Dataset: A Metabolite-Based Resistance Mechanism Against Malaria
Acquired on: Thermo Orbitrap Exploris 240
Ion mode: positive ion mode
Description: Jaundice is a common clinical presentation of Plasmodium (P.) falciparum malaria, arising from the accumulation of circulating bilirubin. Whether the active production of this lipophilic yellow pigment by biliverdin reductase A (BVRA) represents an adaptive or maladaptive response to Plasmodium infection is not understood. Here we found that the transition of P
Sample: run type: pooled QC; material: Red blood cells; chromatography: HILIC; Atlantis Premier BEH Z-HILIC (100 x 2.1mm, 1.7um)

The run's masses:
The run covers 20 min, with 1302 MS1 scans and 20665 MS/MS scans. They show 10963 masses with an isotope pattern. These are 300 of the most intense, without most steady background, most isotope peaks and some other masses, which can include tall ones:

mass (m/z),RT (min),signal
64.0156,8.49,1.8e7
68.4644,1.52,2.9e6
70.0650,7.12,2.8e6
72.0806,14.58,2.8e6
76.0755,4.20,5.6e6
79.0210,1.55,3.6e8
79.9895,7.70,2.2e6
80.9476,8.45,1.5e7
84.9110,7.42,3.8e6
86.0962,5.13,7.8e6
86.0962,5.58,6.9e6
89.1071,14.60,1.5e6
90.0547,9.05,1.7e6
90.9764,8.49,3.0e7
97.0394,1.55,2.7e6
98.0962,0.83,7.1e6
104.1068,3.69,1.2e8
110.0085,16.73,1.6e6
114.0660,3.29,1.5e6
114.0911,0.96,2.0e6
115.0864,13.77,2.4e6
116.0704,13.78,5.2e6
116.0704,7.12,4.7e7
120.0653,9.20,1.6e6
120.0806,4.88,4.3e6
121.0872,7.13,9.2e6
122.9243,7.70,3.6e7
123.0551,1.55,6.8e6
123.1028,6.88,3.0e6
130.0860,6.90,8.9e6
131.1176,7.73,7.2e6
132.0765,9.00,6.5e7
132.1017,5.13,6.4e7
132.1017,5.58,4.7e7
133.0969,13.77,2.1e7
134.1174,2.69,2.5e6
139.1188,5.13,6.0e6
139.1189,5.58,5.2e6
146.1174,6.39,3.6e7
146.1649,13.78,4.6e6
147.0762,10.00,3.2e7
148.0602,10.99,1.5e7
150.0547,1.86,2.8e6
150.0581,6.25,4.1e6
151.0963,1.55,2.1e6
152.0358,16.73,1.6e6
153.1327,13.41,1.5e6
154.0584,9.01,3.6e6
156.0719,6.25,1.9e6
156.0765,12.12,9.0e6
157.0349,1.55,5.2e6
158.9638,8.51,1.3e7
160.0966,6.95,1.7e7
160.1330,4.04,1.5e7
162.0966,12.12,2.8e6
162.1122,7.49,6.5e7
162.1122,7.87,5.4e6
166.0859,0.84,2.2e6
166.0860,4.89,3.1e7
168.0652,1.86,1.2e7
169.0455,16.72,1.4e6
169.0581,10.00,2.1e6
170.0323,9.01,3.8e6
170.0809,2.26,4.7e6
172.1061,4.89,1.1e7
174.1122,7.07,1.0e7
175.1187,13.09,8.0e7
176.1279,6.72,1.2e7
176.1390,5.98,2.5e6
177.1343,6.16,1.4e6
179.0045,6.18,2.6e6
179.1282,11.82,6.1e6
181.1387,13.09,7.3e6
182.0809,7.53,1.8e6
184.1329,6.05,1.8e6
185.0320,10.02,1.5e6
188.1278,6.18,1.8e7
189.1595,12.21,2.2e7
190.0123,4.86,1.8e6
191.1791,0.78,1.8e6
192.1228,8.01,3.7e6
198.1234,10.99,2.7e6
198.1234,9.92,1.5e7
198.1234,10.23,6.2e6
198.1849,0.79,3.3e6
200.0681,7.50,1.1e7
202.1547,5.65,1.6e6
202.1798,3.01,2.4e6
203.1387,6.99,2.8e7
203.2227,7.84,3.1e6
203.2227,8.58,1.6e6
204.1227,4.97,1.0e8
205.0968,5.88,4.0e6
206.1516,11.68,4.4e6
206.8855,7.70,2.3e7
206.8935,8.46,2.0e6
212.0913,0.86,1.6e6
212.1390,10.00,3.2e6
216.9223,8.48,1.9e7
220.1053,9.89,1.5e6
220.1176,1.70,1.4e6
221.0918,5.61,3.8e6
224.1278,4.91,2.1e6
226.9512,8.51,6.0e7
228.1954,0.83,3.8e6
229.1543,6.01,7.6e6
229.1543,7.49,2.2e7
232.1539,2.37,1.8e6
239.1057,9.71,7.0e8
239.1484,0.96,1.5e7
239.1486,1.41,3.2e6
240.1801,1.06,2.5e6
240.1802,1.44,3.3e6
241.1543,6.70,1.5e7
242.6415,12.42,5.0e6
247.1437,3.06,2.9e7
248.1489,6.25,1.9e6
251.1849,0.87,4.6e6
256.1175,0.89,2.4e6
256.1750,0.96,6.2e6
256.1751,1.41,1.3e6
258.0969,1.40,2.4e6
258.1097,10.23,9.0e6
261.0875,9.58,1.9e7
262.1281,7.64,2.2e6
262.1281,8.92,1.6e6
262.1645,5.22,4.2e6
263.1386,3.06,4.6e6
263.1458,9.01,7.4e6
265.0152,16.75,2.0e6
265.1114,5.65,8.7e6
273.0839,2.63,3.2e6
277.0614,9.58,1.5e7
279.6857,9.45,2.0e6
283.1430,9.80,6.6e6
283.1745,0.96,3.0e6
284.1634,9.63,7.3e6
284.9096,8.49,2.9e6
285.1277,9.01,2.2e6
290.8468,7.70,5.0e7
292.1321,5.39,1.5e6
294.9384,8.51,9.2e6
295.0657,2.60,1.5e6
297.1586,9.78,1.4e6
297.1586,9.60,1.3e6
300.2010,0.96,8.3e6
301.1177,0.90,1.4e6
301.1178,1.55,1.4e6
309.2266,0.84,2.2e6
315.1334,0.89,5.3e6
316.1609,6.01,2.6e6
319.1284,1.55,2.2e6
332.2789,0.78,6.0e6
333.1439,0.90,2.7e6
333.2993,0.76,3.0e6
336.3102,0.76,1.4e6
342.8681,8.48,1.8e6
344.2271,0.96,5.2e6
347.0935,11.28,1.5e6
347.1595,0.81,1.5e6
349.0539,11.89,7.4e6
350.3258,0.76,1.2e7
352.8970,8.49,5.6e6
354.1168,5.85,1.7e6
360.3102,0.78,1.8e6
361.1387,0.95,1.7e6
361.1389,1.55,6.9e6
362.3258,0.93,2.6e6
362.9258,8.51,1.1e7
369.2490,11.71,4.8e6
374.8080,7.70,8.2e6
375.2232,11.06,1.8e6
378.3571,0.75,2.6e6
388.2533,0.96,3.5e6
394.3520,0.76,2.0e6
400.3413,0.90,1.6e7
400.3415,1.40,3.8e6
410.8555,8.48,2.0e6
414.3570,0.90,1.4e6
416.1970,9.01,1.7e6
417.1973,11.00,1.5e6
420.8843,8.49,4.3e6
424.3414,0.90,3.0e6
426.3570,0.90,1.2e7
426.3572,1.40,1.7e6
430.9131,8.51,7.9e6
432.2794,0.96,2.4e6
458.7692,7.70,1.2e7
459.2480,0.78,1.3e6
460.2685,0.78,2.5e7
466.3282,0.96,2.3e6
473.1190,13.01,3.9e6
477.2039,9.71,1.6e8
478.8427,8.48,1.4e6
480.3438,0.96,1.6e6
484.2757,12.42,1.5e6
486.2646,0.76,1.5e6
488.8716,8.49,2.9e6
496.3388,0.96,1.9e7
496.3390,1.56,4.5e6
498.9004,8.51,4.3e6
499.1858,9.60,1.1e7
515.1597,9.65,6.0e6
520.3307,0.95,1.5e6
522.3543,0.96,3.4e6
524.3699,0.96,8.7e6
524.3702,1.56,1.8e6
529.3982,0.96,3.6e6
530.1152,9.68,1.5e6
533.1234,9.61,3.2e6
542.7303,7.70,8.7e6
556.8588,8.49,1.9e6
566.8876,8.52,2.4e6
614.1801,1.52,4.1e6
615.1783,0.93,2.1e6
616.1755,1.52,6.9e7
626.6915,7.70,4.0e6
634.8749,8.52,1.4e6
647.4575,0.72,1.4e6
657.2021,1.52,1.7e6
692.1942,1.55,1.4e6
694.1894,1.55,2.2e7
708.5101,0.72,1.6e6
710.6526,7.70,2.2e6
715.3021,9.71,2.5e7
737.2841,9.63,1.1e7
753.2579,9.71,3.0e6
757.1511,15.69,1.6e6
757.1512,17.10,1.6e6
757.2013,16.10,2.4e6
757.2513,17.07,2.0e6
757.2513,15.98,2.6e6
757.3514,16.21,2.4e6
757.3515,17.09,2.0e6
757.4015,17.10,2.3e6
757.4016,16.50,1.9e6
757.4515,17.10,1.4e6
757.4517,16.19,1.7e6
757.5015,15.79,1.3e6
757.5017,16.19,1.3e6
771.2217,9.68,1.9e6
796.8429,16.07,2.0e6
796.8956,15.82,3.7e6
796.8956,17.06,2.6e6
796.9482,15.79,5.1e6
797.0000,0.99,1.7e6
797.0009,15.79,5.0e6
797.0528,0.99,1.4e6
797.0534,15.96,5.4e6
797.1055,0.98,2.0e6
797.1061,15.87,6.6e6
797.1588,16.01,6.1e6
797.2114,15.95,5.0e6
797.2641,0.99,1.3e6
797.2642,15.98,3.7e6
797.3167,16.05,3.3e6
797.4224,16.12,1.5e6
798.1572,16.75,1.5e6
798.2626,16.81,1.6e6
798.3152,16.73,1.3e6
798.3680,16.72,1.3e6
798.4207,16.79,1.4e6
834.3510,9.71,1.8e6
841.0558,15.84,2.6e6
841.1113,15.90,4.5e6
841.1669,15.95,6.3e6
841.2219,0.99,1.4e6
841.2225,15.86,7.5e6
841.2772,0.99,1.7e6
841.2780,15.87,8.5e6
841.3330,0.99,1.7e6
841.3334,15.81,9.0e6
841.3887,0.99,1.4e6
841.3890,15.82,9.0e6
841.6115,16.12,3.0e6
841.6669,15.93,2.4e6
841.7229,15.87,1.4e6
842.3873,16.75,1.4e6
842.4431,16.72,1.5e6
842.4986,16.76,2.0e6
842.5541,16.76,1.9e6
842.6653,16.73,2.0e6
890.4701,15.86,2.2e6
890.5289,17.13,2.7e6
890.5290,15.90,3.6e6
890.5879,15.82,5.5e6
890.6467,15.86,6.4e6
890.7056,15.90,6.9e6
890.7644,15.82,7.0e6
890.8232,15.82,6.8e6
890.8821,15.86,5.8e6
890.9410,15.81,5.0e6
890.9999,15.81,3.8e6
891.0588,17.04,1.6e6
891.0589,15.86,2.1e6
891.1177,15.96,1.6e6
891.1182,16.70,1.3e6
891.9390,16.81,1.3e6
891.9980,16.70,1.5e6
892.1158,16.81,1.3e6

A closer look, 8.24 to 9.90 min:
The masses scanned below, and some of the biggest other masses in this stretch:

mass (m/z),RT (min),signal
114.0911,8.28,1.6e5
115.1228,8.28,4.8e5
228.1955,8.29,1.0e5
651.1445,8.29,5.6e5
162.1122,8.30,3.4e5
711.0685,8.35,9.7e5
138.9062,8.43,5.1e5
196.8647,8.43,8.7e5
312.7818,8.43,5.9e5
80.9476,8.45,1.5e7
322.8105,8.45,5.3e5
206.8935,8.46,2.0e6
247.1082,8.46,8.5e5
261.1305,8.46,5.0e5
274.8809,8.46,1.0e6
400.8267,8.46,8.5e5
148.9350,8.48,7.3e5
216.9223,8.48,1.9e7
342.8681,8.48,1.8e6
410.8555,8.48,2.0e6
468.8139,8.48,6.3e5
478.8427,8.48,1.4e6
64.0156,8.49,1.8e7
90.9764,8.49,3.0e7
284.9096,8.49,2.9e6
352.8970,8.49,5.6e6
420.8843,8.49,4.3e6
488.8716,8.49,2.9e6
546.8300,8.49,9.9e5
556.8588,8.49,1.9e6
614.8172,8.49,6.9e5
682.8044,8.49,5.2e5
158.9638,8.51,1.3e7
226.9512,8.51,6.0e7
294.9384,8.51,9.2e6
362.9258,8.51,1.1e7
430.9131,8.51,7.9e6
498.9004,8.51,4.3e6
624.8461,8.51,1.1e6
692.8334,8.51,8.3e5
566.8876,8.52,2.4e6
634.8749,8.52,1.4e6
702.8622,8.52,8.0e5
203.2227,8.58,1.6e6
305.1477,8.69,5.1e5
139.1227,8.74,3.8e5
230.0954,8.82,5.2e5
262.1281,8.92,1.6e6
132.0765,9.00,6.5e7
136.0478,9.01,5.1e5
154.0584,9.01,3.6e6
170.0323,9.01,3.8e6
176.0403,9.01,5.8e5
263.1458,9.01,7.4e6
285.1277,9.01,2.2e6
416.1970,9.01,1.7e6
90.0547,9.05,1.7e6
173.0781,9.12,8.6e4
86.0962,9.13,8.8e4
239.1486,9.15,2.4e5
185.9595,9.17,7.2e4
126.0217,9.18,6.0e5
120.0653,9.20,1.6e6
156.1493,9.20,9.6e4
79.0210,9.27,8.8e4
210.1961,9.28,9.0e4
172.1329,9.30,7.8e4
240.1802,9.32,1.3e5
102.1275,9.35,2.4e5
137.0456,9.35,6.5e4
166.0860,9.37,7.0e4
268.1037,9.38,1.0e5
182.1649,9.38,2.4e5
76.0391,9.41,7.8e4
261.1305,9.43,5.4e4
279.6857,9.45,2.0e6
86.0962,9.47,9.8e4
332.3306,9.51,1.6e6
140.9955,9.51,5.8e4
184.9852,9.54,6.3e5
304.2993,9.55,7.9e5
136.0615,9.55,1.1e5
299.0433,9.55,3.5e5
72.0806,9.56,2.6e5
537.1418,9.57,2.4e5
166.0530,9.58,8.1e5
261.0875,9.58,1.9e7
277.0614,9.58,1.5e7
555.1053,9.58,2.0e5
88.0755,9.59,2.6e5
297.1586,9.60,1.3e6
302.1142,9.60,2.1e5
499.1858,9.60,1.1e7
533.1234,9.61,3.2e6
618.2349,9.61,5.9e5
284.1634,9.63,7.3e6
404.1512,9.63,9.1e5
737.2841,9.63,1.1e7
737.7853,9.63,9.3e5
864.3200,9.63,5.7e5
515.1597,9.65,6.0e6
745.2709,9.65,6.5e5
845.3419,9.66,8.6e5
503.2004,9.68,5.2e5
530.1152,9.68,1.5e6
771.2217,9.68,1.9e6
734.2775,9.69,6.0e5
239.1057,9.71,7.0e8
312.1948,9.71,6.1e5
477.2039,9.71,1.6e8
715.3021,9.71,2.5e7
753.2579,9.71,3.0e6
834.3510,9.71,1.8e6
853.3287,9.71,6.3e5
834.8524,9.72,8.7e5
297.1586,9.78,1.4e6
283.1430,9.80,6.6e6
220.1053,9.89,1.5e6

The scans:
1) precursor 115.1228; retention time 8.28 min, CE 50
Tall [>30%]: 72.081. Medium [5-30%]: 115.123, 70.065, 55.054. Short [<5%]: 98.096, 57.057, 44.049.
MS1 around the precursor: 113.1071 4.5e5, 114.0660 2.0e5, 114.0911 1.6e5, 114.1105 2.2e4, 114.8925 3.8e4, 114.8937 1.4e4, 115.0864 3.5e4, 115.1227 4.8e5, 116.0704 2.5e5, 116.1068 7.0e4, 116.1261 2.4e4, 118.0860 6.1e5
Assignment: Likely formula C6H14N2 ([M+H]+, ion C6H15N2+). Estimated probability 0.74.
Ranked candidates for C6H14N2 [M+H]+:
  2,4,5-trimethylimidazolidine, CC1NC(C)C(C)N1: 5%
  2-methyl-1,3-diazepane, CC1NCCCCN1: 4%
  N'-ethenylbutane-1,4-diamine, C=CNCCCCN: 4%
  2-(aziridin-1-yl)-2-methylpropan-1-amine, CC(C)(CN)N1CC1: 3%
  other: 84%
Peaks:
  115.123: C6H15N2+ precursor
  72.081: C4H10N+ loss of C2H5N
  70.065: C4H8N+ loss of C2H7N
  55.054: C4H7+ loss of C2H8N2
  44.049: C2H6N+ loss of C4H9N

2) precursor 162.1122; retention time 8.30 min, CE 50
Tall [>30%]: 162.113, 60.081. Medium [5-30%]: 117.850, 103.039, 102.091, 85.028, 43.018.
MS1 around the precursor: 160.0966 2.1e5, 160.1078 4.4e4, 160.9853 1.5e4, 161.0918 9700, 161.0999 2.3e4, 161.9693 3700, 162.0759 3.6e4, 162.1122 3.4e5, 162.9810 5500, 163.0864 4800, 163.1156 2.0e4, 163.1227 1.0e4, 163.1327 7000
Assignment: Ion formula C7H16NO3+; adduct and structure open. Estimated probability 1.00.
Peaks:
  162.113: C7H16NO3+ precursor
  103.039: C4H7O3+ loss of C3H9N
  102.091: C5H12NO+ loss of C2H4O2
  85.028: C4H5O2+
  60.081: C3H10N+ loss of C4H6O3
  43.018: C2H3O+ loss of C5H13NO2

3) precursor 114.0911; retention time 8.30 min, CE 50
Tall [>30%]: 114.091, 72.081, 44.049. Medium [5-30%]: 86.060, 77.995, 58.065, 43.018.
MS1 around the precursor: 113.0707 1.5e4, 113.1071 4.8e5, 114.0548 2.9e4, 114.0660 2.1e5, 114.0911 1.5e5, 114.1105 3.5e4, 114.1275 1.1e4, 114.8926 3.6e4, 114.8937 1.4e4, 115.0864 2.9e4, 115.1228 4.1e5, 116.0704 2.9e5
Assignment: Ion formula C6H12NO+; adduct and structure open. Estimated probability 0.97.
Peaks:
  114.091: C6H12NO+ precursor
  86.060: C4H8NO+ loss of C2H4
  72.081: C4H10N+ loss of C2H2O
  58.065: C3H8N+ loss of C3H4O
  44.049: C2H6N+ loss of C4H6O
  43.018: C2H3O+ loss of C4H9N

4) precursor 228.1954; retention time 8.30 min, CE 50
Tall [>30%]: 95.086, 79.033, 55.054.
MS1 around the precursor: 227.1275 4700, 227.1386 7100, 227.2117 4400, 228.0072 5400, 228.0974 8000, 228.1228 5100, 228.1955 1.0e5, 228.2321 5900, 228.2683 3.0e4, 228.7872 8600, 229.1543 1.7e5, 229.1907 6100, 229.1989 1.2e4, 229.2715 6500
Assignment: Ion formula C13H26NO2+; adduct and structure open. Estimated probability 0.99.
Peaks:
  95.086: C7H11+ loss of C6H15NO2
  55.054: C4H7+ loss of C9H19NO2

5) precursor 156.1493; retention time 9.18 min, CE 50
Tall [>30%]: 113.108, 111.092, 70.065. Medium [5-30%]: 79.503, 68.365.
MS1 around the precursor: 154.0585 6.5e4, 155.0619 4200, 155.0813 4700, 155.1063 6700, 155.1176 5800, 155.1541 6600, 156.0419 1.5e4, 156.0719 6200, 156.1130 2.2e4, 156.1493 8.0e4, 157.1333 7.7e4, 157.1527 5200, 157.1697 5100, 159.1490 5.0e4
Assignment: Ion formula C8H18N3+; adduct and structure open. Estimated probability 0.99.
Peaks:
  113.108: C6H13N2+ loss of C2H5N
  111.092: C6H11N2+ loss of C2H7N
  70.065: C4H8N+ loss of C4H10N2

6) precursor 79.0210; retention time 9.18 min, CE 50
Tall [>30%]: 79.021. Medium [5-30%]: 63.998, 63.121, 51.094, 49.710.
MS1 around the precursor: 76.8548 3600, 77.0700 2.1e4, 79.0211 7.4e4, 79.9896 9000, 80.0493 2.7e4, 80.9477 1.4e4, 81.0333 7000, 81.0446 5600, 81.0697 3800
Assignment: Ion formula C2H7OS+; adduct and structure open. A better scan would help confirm this.

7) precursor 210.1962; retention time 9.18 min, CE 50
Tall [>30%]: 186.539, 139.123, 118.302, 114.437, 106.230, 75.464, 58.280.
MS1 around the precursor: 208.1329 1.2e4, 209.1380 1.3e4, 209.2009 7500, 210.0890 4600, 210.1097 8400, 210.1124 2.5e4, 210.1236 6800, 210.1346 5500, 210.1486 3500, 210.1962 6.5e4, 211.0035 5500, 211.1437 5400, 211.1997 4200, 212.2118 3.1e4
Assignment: Ion formula C12H24N3+; adduct and structure open. A better scan would help confirm this. Some main peaks are unassigned, so the spectrum may be mixed.

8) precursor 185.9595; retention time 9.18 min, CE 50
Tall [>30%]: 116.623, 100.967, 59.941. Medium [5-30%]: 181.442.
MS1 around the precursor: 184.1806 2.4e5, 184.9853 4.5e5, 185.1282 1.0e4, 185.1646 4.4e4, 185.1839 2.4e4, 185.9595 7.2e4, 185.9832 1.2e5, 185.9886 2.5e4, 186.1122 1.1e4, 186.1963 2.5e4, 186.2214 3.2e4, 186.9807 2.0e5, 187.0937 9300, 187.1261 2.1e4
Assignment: Reads as inorganic or metal-containing ion. A better scan would help confirm this. Estimated probability 0.78. The spectrum may be mixed.

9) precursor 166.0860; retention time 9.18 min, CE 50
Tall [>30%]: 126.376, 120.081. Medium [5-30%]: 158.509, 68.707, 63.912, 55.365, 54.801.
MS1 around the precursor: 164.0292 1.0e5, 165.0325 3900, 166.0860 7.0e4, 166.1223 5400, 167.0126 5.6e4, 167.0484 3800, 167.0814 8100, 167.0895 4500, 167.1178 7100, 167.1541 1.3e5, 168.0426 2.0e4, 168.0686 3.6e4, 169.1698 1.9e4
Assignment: Ion formula C9H12NO2+; adduct and structure open. A better scan would help confirm this. Some main peaks are unassigned, so the spectrum may be mixed.

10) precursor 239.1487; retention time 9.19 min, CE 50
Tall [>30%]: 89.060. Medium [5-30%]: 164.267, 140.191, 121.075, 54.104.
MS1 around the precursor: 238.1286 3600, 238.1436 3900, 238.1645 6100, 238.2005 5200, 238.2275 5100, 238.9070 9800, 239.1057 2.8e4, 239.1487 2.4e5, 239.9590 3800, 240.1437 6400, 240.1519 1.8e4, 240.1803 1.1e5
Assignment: Ion formula C10H23O6+; adduct and structure open. A better scan would help confirm this.

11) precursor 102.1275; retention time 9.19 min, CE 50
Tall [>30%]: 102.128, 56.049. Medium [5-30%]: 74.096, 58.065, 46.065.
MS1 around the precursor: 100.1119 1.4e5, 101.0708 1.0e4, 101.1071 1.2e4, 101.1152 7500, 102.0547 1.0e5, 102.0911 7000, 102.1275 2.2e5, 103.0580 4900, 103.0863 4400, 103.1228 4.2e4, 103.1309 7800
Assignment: Likely formula C6H15N ([M+H]+, ion C6H16N+).

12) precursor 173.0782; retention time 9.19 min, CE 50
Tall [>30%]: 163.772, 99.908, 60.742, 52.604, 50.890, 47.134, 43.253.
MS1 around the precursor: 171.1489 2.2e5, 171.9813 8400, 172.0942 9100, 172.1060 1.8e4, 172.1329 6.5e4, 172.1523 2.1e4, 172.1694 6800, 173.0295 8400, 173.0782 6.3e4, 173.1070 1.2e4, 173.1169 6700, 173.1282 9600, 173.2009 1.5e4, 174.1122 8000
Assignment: Ion formula C6H14NaO4+; adduct and structure open. Another ion of the same compound would help confirm this. Some main peaks are unassigned, so the spectrum may be mixed. The spectrum may be mixed.

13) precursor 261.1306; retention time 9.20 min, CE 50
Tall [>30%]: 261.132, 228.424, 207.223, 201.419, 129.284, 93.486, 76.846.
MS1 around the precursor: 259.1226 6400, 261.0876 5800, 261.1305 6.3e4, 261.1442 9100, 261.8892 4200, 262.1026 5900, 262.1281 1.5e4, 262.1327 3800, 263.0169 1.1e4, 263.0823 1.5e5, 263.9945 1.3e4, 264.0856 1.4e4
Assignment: Ion formula probably C10H22NaO6+. Another ion of the same compound would help confirm this. Some main peaks are unassigned, so the spectrum may be mixed.

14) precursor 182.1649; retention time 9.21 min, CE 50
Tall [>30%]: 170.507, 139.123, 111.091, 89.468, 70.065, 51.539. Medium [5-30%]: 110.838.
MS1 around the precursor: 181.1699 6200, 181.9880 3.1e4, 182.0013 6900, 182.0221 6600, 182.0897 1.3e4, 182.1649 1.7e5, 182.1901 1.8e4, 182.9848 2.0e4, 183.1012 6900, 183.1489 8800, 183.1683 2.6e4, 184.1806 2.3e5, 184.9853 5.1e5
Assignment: Ion formula C10H20N3+; adduct and structure open. Estimated probability 1.00.
Peaks:
  139.123: C8H15N2+ loss of C2H5N
  111.091: C6H11N2+ loss of C4H9N
  70.065: C4H8N+ loss of C6H12N2

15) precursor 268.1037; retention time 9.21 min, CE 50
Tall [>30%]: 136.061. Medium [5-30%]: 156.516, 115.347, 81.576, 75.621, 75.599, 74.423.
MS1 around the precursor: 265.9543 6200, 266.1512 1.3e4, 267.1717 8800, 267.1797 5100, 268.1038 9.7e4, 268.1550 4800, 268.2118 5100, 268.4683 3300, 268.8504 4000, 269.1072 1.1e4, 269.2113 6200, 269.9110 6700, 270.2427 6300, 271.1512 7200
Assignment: Ion formula C10H14N5O4+; adduct and structure open. A better scan would help confirm this. Estimated probability 0.93.
Ranked candidates for C10H13N5O4 [M+H]+:
  2-(hydroxymethyl)-5-(2-imino-1H-purin-9-yl)oxolane-3,4-diol, N=c1nc2c(c[nH]1)ncn2C1OC(CO)C(O)C1O: 13%
  Adenosine, Nc1ncnc2c1ncn2C1OC(CO)C(O)C1O: 4%
  2-(6-aminopurin-9-yl)oxane-3,4,5-triol, Nc1ncnc2c1ncn2C1OCC(O)C(O)C1O: 4%
  other: 79%
Peaks:
  136.061: C5H6N5+ loss of C5H8O4

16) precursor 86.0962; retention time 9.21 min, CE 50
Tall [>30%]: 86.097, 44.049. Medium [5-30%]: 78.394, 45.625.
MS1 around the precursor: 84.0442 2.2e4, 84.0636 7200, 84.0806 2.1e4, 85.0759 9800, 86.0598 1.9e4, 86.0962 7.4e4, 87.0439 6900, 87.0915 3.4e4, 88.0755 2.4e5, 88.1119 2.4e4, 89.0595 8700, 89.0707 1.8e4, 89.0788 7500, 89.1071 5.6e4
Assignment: Ion formula C5H12N+; adduct and structure open. A better scan would help confirm this.

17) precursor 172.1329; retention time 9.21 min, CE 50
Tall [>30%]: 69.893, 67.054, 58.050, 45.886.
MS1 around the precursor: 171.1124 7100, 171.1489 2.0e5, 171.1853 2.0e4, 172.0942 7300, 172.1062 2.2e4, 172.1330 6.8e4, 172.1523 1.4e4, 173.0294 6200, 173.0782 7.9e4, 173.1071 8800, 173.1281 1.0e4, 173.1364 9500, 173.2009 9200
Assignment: Ion formula C9H18NO2+; adduct and structure open. Some main peaks are unassigned, so the spectrum may be mixed.

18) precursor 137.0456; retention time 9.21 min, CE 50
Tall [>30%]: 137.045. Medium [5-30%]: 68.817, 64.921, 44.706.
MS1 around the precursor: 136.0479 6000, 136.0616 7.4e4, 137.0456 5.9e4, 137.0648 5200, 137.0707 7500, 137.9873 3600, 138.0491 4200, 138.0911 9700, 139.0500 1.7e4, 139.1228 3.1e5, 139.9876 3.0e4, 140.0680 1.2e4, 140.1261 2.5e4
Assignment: Ion formula C5H5N4O+; adduct and structure open. A better scan would help confirm this.

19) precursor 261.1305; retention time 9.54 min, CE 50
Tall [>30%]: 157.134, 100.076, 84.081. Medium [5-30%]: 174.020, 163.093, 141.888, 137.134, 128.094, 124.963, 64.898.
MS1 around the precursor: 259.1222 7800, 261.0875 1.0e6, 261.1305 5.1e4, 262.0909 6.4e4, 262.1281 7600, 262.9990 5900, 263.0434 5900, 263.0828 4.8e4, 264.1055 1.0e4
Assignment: Low-mass fragments fit 157.134 C8H17N2O+, 100.076 C5H10NO+, 84.081 C5H10N+. Possible markers: 84.081 (lysine or pipecolate immonium). No formula scored well. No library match. The spectrum may be mixed.

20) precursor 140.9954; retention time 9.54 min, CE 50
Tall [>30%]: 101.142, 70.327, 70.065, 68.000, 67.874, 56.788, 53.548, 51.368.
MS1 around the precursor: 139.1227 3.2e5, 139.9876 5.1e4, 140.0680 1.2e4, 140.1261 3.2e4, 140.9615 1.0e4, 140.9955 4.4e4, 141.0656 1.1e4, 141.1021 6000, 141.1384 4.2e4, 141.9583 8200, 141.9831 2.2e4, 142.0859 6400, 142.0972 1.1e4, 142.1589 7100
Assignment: Reads as inorganic or metal-containing ion. A better scan would help confirm this. Estimated probability 0.78. The spectrum may be mixed.

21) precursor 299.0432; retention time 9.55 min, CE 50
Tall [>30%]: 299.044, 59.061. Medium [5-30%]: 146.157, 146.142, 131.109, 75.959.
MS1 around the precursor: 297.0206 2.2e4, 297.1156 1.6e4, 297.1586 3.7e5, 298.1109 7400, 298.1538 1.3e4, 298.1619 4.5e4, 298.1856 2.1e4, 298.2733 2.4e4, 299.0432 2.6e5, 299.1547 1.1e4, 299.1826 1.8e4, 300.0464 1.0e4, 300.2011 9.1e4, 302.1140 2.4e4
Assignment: Ion formula probably C8H17KN2NaO4S+. Another ion of the same compound would help confirm this.

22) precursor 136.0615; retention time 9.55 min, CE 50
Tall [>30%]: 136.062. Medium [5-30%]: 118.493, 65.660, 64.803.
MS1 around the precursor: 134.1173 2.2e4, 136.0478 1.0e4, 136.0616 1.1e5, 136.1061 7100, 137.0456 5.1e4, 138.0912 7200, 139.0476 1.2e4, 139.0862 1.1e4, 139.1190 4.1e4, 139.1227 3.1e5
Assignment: Ion formula C5H6N5+; adduct and structure open. A better scan would help confirm this.

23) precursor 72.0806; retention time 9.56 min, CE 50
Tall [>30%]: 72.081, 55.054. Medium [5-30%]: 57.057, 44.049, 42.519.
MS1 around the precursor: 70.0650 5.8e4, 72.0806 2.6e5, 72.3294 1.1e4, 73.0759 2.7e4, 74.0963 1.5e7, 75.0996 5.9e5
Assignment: Likely formula C4H9N ([M+H]+, ion C4H10N+). Estimated probability 0.91.
Ranked candidates:
  Pyrrolidine, C1CCNC1 as [M+H]+: 21%
  1-amino-2-methylpropan-2-ol, CC(C)(O)CN as [M+H-H2O]+: 5%
  other: 74%
Peaks:
  72.081: C4H10N+ precursor
  55.054: C4H7+ loss of NH3
  44.049: C2H6N+ loss of C2H4

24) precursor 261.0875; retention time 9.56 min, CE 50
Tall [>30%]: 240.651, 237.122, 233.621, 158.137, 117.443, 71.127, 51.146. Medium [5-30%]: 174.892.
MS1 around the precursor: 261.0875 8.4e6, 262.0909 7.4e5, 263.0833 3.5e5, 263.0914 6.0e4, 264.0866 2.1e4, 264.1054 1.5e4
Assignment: Ion formula probably C8H18N2NaO4S+. A better scan would help confirm this. Some main peaks are unassigned, so the spectrum may be mixed.

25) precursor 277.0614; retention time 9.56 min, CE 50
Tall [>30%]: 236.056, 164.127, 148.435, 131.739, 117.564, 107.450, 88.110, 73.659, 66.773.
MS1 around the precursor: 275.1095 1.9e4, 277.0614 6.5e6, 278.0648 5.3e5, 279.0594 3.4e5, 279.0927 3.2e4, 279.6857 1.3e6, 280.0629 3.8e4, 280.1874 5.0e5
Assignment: Comes out with scan 24, and together they fit one molecule, C8H18N2O4S, as [M+Na]+ there and [M+K]+ here. So this ion is probably C8H18KN2O4S+.

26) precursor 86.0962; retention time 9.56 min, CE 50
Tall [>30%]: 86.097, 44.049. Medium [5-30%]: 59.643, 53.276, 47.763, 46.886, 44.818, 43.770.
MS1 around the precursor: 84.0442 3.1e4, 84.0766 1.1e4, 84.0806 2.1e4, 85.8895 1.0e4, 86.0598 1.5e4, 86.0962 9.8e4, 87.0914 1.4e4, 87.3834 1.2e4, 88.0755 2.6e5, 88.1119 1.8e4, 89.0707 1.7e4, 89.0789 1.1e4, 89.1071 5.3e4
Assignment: Ion formula C5H12N+; adduct and structure open. A better scan would help confirm this.

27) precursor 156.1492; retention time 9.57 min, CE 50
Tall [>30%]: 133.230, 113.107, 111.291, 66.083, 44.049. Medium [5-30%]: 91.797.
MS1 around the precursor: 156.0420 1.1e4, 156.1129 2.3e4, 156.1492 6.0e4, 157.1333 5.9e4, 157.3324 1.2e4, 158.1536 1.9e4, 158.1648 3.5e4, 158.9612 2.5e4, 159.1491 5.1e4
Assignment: Likely formula C8H17N3 ([M+H]+, ion C8H18N3+). Estimated probability 0.89.
Peaks:
  113.107: C6H13N2+ loss of C2H5N
  44.049: C2H6N+ loss of C6H12N2

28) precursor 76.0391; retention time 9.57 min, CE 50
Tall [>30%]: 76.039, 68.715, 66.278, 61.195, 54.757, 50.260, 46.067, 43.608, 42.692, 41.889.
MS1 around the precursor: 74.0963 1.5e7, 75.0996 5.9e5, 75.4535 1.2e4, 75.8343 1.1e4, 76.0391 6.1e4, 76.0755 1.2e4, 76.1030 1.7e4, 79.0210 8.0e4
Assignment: Ion formula probably C2H6NO2+. A better scan would help confirm this. Some main peaks are unassigned, so the spectrum may be mixed.

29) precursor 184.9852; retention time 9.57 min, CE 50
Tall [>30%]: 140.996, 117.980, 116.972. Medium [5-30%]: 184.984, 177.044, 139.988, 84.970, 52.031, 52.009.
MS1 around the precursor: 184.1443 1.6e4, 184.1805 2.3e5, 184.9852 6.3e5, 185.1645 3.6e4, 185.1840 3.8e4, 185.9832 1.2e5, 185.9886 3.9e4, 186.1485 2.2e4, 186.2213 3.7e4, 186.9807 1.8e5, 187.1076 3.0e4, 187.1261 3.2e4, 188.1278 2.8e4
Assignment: Reads as inorganic or metal-containing ion. Estimated probability 0.80.

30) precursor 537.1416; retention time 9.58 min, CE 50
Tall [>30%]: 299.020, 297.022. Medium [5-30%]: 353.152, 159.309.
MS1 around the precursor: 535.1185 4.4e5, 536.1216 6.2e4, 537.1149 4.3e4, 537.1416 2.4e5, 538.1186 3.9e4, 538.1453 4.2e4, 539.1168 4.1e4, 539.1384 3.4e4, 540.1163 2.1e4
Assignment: Ion formula probably C16H35KN4NaO8S2+. Another ion of the same compound would help confirm this. Estimated probability 0.86.
Peaks:
  299.020: C7H16KO8S+

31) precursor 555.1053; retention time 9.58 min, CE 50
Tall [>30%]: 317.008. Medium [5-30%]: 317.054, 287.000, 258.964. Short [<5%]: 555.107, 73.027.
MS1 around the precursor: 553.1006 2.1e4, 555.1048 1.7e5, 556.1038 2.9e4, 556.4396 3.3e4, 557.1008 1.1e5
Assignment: No formula scored well. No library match.

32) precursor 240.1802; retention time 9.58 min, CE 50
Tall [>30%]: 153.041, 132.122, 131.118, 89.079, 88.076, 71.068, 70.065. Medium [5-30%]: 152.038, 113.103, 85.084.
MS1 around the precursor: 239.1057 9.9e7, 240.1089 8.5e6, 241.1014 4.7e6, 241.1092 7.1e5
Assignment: Low-mass fragments fit 131.118 C6H15N2O+. No formula scored well. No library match. The spectrum may be mixed.

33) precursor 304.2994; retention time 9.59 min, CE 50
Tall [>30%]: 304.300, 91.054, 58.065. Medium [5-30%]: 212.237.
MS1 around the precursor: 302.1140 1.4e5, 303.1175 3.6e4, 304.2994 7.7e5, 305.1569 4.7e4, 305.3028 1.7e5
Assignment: Benzododecinium, CCCCCCCCCCCC[N+](C)(C)Cc1ccccc1 or a close isomer (C21H38N, [M]+). Estimated probability 0.97. Class: Benzene and substituted derivatives.
Peaks:
  304.300: C21H38N+ precursor
  212.237: C14H30N+ loss of C7H8
  91.054: C7H7+
  58.065: C3H8N+

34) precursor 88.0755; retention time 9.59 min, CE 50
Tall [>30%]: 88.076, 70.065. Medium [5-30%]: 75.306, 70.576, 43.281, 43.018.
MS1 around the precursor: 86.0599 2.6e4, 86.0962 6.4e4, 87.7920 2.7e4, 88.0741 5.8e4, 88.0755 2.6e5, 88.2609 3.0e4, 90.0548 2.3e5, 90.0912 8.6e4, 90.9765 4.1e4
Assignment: Ion formula C4H10NO+; adduct and structure open. May be an in-source fragment. Estimated probability 1.00.
Peaks:
  88.076: C4H10NO+ precursor
  70.065: C4H8N+ loss of H2O
  43.018: C2H3O+ loss of C2H7N

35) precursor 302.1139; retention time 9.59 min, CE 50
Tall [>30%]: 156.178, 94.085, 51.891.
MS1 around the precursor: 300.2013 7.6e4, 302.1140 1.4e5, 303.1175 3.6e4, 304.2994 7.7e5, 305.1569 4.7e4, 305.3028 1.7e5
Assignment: Ion formula C10H21N3NaO4S+; adduct and structure open. Another ion of the same compound would help confirm this. Some main peaks are unassigned, so the spectrum may be mixed.

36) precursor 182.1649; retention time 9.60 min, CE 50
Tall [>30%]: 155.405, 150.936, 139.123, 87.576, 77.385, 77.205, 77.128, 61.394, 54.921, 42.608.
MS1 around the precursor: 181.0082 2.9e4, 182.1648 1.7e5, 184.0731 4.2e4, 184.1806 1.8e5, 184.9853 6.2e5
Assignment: Likely formula C10H19N3 ([M+H]+, ion C10H20N3+). Some main peaks are unassigned, so the spectrum may be mixed.

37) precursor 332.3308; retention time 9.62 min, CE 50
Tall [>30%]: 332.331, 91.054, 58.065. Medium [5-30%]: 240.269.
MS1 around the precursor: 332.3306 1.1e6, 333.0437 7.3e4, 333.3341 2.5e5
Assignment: Benzyl-dimethyl-tetradecylammonium, CCCCCCCCCCCCCC[N+](C)(C)Cc1ccccc1 or a close isomer (C23H42N, [M]+). Estimated probability 0.96. Class: Benzene and substituted derivatives.
Peaks:
  332.331: C23H42N+ precursor
  240.269: C16H34N+ loss of C7H8
  91.054: C7H7+
  58.065: C3H8N+

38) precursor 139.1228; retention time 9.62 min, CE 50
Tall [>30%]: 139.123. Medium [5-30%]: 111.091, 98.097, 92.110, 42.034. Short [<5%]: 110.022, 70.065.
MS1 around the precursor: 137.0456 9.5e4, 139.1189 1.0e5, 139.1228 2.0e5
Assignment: Ion formula C8H15N2+; adduct and structure open. Estimated probability 1.00.
Peaks:
  139.123: C8H15N2+ precursor
  111.091: C6H11N2+ loss of C2H4
  98.097: C6H12N+ loss of C2H3N
  70.065: C4H8N+ loss of C4H7N
  42.034: C2H4N+ loss of C6H11N

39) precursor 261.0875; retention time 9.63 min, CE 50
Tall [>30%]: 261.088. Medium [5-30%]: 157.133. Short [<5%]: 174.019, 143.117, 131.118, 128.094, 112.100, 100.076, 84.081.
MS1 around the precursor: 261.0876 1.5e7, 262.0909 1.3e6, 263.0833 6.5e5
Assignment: 4-(2-Hydroxyethyl)-1-piperazineethanesulfonic acid, O=S(=O)(O)CCN1CCN(CCO)CC1; C8H18N2O4S, [M+Na]+. No standard was run. Estimated probability 0.98.
Ranked candidates for C8H18N2O4S [M+Na]+:
  4-(2-Hydroxyethyl)-1-piperazineethanesulfonic acid, O=S(=O)(O)CCN1CCN(CCO)CC1: 98%
  other: 2%
Peaks:
  261.088: C8H18N2NaO4S+ precursor
  174.019: C4H9NNaO3S+ loss of C4H9NO
  157.133: C8H17N2O+ (piece *CCN1CCN(CCO)CC1)
  143.117: C7H15N2O+ (piece *CN1CCN(CCO)CC1)
  131.118: C6H15N2O+ (piece *N1CCN(CCO)CC1)
  100.076: C5H10NO+ loss of C3H8NNaO3S
  84.081: C5H10N+ loss of C3H8NNaO4S

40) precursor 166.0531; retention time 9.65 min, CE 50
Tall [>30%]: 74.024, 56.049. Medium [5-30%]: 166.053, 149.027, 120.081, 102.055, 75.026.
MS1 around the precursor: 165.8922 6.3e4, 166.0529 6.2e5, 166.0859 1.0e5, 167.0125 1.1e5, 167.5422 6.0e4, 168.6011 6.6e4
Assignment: Putatively Methionine sulfoxide (C5H11NO3S, [M+H]+): CS(=O)CCC(N)C(=O)O.
Peaks:
  166.053: C5H12NO3S+ precursor
  149.027: C5H9O3S+ loss of NH3
  102.055: C4H8NO2+ (piece *CCC(N)C(=O)O)
  74.024: C2H4NO2+ loss of C3H8OS
  56.049: C3H6N+ loss of C2H6O3S

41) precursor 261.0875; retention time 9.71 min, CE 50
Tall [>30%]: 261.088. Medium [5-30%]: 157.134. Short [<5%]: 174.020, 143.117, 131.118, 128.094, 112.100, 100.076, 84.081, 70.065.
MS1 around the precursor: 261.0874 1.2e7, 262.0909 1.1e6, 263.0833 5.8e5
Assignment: 4-(2-Hydroxyethyl)-1-piperazineethanesulfonic acid, O=S(=O)(O)CCN1CCN(CCO)CC1; C8H18N2O4S, [M+Na]+. No standard was run. Estimated probability 0.98.
Ranked candidates for C8H18N2O4S [M+Na]+:
  4-(2-Hydroxyethyl)-1-piperazineethanesulfonic acid, O=S(=O)(O)CCN1CCN(CCO)CC1: 98%
  other: 2%
Peaks:
  261.088: C8H18N2NaO4S+ precursor
  174.020: C4H9NNaO3S+ loss of C4H9NO
  157.134: C8H17N2O+ (piece *CCN1CCN(CCO)CC1)
  143.117: C7H15N2O+ (piece *CN1CCN(CCO)CC1)
  131.118: C6H15N2O+ (piece *N1CCN(CCO)CC1)
  100.076: C5H10NO+ loss of C3H8NNaO3S
  84.081: C5H10N+ loss of C3H8NNaO4S
  70.065: C4H8N+ loss of C4H10NNaO4S

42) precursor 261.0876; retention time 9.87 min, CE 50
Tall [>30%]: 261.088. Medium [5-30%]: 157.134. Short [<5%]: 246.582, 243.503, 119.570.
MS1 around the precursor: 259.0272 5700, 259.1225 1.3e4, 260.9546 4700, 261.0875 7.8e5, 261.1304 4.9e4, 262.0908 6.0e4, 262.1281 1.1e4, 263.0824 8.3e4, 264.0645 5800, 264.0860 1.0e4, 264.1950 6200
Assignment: Ion formula C8H18N2NaO4S+; adduct and structure open. A better scan would help confirm this.

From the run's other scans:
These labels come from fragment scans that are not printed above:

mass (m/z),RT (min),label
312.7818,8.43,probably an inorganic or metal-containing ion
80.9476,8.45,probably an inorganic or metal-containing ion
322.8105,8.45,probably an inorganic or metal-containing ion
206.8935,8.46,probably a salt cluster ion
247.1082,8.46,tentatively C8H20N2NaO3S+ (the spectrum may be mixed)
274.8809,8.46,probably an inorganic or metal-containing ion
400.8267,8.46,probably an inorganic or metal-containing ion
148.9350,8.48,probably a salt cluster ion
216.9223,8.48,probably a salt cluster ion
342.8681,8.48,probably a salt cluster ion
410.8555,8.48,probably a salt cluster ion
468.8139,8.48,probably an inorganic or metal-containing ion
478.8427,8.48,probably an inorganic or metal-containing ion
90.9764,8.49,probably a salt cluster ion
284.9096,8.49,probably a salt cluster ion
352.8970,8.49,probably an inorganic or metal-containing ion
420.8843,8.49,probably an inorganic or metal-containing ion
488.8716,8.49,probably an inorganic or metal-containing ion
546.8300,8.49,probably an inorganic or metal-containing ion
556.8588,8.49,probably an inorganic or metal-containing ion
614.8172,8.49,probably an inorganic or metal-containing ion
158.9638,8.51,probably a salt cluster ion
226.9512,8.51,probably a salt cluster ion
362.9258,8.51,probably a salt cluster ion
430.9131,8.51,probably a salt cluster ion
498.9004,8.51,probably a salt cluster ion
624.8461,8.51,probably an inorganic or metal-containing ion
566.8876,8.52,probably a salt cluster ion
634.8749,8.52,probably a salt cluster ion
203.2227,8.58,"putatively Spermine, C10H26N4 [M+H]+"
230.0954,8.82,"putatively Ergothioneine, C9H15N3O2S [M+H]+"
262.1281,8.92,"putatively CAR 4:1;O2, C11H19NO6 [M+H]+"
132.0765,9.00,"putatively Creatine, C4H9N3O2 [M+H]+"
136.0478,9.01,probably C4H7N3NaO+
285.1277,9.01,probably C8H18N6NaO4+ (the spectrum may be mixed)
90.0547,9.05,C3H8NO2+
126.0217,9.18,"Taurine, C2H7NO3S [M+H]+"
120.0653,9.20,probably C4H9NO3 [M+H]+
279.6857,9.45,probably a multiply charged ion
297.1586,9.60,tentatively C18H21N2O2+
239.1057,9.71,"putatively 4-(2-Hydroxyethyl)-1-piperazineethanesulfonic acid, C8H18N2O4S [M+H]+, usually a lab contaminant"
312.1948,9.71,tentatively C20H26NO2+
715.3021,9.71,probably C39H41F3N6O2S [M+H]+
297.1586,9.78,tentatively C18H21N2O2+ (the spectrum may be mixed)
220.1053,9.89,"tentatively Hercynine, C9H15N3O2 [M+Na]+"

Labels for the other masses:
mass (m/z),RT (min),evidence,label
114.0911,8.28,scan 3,C6H12NO+
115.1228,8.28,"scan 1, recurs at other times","probably C6H14N2 [M+H]+ (perhaps background, or a peak's tail)"
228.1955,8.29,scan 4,C13H26NO2+
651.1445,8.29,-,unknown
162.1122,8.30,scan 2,C7H16NO3+
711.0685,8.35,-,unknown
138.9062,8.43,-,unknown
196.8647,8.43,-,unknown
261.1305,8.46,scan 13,tentatively C10H22NaO6+ (the spectrum may be mixed)
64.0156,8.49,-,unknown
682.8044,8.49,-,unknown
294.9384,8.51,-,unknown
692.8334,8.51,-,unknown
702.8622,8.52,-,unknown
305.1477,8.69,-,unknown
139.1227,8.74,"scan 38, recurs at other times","C8H15N2+ (perhaps background, or a peak's tail)"
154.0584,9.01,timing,probably [M+Na]+ of the molecule that gives 132.0765 (putatively Creatine)
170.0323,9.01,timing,probably [M+K]+ of the molecule that gives 132.0765 (putatively Creatine)
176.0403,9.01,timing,probably [M+2Na-H]+ of the molecule that gives 132.0765 (putatively Creatine)
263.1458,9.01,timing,probably [2M+H]+ of the molecule that gives 132.0765 (putatively Creatine)
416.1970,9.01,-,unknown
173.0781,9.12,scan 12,probably C6H14NaO4+ (the spectrum may be mixed)
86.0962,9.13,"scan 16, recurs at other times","probably C5H12N+ (perhaps background, or a peak's tail)"
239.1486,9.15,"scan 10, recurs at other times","probably C10H23O6+ (perhaps background, or a peak's tail)"
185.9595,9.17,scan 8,probably an inorganic or metal-containing ion
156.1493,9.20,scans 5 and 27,probably C8H17N3 [M+H]+
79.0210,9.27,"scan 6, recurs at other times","probably C2H7OS+ (perhaps background, or a peak's tail)"
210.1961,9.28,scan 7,probably C12H24N3+ (the spectrum may be mixed)
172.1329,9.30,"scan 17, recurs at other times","probably C9H18NO2+ (the spectrum may be mixed) (perhaps background, or a peak's tail)"
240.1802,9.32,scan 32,unknown
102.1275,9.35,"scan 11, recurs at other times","probably C6H15N [M+H]+ (perhaps background, or a peak's tail)"
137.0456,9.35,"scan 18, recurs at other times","probably C5H5N4O+ (perhaps background, or a peak's tail)"
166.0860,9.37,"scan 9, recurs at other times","probably C9H12NO2+ (the spectrum may be mixed) (perhaps background, or a peak's tail)"
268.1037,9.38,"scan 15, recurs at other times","probably C10H14N5O4+ (perhaps background, or a peak's tail)"
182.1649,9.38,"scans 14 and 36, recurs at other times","probably C10H19N3 [M+H]+ (the spectrum may be mixed) (perhaps background, or a peak's tail)"
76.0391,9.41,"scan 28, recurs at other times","tentatively C2H6NO2+ (the spectrum may be mixed) (perhaps background, or a peak's tail)"
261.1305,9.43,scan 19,unknown
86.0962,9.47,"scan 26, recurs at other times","probably C5H12N+ (perhaps background, or a peak's tail)"
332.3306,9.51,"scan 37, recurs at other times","Benzyl-dimethyl-tetradecylammonium or an isomer, C23H42N [M]+, usually a lab contaminant (perhaps background, or a peak's tail)"
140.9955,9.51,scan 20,probably an inorganic or metal-containing ion
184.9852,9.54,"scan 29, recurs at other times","probably an inorganic or metal-containing ion (perhaps background, or a peak's tail)"
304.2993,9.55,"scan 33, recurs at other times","Benzododecinium or an isomer, C21H38N [M]+, usually a lab contaminant (perhaps background, or a peak's tail)"
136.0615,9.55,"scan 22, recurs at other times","probably C5H6N5+ (perhaps background, or a peak's tail)"
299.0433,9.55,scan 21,tentatively C8H17KN2NaO4S+
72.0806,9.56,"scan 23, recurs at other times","probably C4H9N [M+H]+ (perhaps background, or a peak's tail)"
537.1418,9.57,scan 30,tentatively C16H35KN4NaO8S2+
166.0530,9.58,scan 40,"putatively Methionine sulfoxide, C5H11NO3S [M+H]+"
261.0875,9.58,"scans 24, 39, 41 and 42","4-(2-Hydroxyethyl)-1-piperazineethanesulfonic acid, C8H18N2O4S [M+Na]+, usually a lab contaminant"
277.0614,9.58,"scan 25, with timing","probably [M+K]+ of the molecule that gives 261.0875 (C8H18N2O4S), usually a lab contaminant"
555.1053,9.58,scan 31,unknown
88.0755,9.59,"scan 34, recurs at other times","C4H10NO+ (perhaps background, or a peak's tail)"
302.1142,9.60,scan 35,probably C10H21N3NaO4S+ (the spectrum may be mixed)
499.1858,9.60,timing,"probably [2M+Na]+ of the molecule that gives 261.0875 (C8H18N2O4S), usually a lab contaminant"
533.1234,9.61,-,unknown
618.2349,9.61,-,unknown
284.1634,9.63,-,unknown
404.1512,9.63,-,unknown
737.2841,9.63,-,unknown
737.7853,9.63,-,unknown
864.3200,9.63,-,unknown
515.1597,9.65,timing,"probably [2M+K]+ of the molecule that gives 261.0875 (C8H18N2O4S), usually a lab contaminant"
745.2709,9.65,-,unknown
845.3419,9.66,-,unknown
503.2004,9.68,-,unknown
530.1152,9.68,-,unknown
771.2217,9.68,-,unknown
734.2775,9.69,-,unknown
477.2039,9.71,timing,"probably [2M+H]+ of the molecule that gives 239.1057 (C8H18N2O4S), usually a lab contaminant"
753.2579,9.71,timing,probably [M+K]+ of the molecule that gives 715.3021 (C39H41F3N6O2S)
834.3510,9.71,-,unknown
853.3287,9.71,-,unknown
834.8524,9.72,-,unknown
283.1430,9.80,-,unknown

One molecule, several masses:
- At 9.00 min, 5 masses probably come from one molecule, putatively Creatine (C4H9N3O2): 132.0765 [M+H]+, 154.0584 [M+Na]+, 170.0323 [M+K]+, 176.0403 [M+2Na-H]+ and 263.1458 [2M+H]+.
- At 9.58 min, 4 masses probably come from one molecule, 4-(2-Hydroxyethyl)-1-piperazineethanesulfonic acid (C8H18N2O4S), usually a lab contaminant: 261.0875 [M+Na]+, 277.0614 [M+K]+, 499.1858 [2M+Na]+ and 515.1597 [2M+K]+.
- At 9.71 min, 2 masses probably come from one molecule, putatively 4-(2-Hydroxyethyl)-1-piperazineethanesulfonic acid (C8H18N2O4S), usually a lab contaminant: 239.1057 [M+H]+ and 477.2039 [2M+H]+.
- At 9.71 min, 2 masses probably come from one molecule, C39H41F3N6O2S: 715.3021 [M+H]+ and 753.2579 [M+K]+.